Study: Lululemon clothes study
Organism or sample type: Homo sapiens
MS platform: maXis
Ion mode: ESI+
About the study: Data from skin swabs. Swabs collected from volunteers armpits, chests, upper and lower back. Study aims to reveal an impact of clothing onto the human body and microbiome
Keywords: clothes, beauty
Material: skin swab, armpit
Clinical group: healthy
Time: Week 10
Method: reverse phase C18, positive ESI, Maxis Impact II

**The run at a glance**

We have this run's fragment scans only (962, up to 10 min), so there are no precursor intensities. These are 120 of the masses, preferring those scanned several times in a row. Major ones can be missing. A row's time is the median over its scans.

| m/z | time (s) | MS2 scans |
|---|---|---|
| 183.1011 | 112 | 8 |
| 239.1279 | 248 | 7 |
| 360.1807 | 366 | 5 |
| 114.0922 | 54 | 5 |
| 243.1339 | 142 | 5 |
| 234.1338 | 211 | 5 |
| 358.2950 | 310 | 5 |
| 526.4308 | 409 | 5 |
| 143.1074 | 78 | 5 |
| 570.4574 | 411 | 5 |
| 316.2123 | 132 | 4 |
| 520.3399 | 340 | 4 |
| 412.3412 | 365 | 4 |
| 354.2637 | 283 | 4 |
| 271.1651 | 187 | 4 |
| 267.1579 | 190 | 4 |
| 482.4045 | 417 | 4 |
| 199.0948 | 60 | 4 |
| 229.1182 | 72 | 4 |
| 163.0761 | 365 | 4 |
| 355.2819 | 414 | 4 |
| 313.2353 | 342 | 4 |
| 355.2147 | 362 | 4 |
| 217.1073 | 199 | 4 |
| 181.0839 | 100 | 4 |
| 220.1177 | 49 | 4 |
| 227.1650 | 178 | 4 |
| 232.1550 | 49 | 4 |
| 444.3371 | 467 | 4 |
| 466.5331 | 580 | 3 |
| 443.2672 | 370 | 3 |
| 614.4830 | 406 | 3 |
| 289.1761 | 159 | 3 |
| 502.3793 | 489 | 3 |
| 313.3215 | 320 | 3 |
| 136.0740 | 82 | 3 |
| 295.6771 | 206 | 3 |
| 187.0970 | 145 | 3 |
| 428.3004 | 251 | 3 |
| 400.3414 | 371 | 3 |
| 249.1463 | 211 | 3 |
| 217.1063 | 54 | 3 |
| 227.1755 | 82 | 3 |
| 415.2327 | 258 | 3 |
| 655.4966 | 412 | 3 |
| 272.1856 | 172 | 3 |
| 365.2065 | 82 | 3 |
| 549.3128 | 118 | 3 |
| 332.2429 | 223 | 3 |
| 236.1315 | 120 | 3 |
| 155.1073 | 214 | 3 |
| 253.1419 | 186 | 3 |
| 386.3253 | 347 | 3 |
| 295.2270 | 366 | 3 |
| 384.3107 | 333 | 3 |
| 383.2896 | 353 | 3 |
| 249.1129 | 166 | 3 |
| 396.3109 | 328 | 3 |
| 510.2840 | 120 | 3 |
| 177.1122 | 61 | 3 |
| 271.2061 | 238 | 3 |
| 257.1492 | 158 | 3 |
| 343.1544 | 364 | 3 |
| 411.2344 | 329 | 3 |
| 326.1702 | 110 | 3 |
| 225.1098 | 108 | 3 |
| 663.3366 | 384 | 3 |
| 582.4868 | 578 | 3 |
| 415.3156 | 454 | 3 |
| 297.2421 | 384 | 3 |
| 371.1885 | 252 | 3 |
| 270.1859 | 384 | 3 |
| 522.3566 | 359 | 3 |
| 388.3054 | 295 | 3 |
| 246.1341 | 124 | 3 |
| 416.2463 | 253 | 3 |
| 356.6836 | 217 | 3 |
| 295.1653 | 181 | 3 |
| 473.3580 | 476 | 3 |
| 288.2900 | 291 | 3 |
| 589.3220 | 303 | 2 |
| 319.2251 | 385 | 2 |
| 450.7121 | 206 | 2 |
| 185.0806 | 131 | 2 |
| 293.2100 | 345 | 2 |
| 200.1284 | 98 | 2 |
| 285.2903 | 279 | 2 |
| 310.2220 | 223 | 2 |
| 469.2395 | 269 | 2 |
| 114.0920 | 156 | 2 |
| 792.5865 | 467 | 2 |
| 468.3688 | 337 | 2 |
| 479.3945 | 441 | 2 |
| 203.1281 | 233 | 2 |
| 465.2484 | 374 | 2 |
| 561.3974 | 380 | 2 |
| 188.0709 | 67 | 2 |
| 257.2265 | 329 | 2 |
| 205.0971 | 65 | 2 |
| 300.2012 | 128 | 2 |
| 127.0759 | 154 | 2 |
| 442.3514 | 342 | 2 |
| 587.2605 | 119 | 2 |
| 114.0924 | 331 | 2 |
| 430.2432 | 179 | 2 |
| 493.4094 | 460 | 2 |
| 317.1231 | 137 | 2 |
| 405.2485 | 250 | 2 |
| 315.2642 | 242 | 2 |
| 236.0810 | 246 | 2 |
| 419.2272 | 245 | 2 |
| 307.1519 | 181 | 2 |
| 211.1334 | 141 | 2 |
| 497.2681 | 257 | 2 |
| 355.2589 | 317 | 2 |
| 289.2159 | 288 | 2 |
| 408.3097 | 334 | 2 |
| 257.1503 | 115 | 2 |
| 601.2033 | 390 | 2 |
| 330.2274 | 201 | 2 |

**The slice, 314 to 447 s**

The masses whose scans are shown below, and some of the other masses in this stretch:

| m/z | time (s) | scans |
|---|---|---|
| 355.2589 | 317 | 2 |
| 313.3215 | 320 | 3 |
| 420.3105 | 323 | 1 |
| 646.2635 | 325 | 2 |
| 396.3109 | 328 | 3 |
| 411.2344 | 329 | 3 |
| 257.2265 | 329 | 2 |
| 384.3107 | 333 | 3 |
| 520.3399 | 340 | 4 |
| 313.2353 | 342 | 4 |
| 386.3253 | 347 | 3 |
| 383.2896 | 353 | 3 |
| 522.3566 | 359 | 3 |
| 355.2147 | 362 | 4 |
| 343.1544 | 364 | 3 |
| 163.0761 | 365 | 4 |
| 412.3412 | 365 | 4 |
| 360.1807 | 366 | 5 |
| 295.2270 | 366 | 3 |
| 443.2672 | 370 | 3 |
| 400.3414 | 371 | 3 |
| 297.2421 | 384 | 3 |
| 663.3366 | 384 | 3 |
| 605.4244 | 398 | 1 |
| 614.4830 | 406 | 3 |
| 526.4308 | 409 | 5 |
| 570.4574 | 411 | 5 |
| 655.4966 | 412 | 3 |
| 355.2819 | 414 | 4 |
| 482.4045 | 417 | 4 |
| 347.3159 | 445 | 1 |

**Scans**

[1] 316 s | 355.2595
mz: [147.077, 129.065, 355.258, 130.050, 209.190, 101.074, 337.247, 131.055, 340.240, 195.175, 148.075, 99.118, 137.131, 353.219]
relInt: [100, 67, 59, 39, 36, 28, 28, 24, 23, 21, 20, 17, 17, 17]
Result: Losses from the precursor: H2O to 337.247. Fragments: 337.247 C19H33N2O3+, 209.190 C14H25O+, 195.175 C13H23O+, 147.077 C5H11N2O3+, 130.050 C5H8NO3+, 129.065 C5H9N2O2+. Tentative composition C19H35N2O4+. Confidence 0.86. Class: Carboxylic acids and derivatives.

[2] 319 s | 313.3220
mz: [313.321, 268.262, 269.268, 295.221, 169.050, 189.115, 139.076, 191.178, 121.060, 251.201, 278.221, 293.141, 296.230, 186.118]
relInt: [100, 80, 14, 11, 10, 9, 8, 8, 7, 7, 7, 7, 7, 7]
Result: Losses from the precursor: C2H7N to 268.262. Tentative composition C19H41N2O+. A better scan would help confirm this. Confidence 0.84.

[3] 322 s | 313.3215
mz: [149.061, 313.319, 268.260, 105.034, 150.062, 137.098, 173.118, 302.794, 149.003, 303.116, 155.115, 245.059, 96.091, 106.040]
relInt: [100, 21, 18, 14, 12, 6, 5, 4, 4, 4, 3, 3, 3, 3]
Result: Tentative composition C19H41N2O+. Much of the strong signal is not assigned to this ion.

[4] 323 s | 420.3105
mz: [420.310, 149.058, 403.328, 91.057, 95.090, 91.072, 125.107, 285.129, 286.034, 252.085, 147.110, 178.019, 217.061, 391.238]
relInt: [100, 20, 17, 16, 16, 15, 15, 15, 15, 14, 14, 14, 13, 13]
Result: Tentative composition C25H42NO4+. This ion alone may not settle the call. Much of the strong signal is not assigned to this ion.

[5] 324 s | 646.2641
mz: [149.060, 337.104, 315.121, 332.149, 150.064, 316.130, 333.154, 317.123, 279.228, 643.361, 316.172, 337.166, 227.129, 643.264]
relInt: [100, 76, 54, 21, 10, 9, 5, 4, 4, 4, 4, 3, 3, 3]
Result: Likely Diethylene glycol dibenzoate, O=C(OCCOCCOC(=O)c1ccccc1)c1ccccc1 (C18H18O5, [2M+NH4]+). This ion alone may not settle the call. Confidence 0.80.

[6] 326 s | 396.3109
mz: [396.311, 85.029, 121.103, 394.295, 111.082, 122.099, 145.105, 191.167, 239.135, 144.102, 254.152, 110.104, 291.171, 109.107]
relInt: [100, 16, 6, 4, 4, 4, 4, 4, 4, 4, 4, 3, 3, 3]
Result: Assigned ions: 144.102 C7H14NO2+, 111.082 C7H11O+, 85.029 C4H5O2+. Tentative composition C23H42NO4+.

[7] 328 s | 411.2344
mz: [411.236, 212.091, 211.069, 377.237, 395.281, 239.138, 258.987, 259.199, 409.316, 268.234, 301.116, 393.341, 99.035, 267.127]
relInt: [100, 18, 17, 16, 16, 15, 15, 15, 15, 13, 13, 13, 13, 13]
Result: Composition C20H36NaO7+; not identified further. This ion alone may not settle the call.

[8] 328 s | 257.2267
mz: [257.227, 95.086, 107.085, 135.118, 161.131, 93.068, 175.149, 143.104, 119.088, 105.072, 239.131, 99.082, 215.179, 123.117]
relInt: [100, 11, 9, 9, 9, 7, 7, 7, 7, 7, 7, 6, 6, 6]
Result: Losses from the precursor: C3H6 to 215.179. Assigned product ions: 161.131 C12H17+, 135.118 C10H15+, 107.085 C8H11+, 95.086 C7H11+. Tentative composition C19H29+.

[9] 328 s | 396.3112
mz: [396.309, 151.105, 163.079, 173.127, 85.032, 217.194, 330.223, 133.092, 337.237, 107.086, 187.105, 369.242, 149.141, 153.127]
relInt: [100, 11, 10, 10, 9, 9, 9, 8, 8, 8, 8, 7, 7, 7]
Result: Losses from the precursor: C3H9N to 337.237. Tentative composition C23H42NO4+. A better scan would help confirm this.

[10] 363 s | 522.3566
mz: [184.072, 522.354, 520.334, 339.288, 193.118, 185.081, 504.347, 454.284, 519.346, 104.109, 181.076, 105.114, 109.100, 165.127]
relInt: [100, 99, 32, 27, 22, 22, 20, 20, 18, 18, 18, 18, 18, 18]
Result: Losses from the precursor: H2O to 504.347. Peaks explained: 339.288 C21H39O3+, 185.081 C9H13O4+, 184.072 C5H15NO4P+. Tentative composition C26H53NO7P+. Confidence 0.58. Class: Glycerophospholipids.

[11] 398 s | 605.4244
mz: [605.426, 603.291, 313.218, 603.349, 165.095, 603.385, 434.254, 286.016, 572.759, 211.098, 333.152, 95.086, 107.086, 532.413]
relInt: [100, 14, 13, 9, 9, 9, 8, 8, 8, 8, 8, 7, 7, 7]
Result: Composition C30H62NaO10+; not identified further. This ion alone may not settle the call.

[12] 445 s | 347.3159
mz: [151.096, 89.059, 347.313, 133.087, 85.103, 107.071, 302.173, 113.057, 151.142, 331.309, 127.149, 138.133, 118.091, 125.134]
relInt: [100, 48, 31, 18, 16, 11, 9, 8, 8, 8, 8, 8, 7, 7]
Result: Assigned ions: 151.096 C6H15O4+, 127.149 C9H19+, 125.134 C9H17+, 107.071 C4H11O3+, 85.103 C6H13+. C20H43O4+; most likely C20H42O4 as [M+H]+. No structure assigned. Confidence 0.90. Class: Organooxygen compounds.
Structure candidates for C20H42O4 [M+H]+, most likely first: 2-[2-(2-tetradecoxyethoxy)ethoxy]ethanol, CCCCCCCCCCCCCCOCCOCCOCCO, p=0.44 | 1-[2-[2-(2-hexoxyethoxy)ethoxy]ethoxy]octane, CCCCCCCCOCCOCCOCCOCCCCCC, p=0.04 | 2-[2-(2-tetradecan-5-yloxyethoxy)ethoxy]ethanol, CCCCCCCCCC(CCCC)OCCOCCOCCO, p=0.04 | none of these, p=0.48

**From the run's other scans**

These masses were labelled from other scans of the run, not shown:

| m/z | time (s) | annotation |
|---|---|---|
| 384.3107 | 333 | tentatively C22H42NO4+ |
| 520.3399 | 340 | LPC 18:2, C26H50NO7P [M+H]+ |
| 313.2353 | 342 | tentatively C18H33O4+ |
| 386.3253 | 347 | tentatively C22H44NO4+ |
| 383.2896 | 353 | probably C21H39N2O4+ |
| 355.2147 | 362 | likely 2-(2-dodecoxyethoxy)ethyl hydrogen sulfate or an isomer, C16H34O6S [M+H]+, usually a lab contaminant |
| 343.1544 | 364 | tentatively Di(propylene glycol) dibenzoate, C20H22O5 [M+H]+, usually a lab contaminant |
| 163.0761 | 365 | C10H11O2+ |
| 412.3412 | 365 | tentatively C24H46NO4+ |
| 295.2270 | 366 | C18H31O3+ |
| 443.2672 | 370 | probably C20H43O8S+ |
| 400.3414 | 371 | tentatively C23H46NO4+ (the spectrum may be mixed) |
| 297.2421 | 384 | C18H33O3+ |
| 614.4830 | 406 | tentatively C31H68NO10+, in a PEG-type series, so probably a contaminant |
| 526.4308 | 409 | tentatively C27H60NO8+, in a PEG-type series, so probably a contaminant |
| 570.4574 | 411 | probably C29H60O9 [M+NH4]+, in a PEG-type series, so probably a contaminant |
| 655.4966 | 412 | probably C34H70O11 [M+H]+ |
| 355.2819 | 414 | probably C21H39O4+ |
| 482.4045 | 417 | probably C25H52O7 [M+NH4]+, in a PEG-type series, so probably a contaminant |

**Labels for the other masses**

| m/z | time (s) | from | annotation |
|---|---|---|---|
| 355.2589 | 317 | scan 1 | tentatively C19H35N2O4+ |
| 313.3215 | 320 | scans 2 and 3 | tentatively C19H41N2O+ |
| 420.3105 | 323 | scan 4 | tentatively C25H42NO4+ (the spectrum may be mixed) |
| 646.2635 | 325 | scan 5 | likely Diethylene glycol dibenzoate, C18H18O5 [2M+NH4]+, usually a lab contaminant |
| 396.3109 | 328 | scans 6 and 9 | tentatively C23H42NO4+ |
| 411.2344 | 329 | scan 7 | probably C20H36NaO7+ |
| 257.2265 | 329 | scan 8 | tentatively C19H29+ |
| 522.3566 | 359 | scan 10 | tentatively C26H53NO7P+ |
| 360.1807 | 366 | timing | probably [M+NH4]+ of the molecule that gives 343.1544 (tentatively Di(propylene glycol) dibenzoate), usually a lab contaminant |
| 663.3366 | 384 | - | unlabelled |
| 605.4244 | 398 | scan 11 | probably C30H62NaO10+ |
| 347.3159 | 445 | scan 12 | probably C20H42O4 [M+H]+, in a PEG-type series, so probably a contaminant |

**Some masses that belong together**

- At 364 s, 2 masses probably come from one molecule, tentatively Di(propylene glycol) dibenzoate (C20H22O5), usually a lab contaminant: 343.1544 [M+H]+ and 360.1807 [M+NH4]+.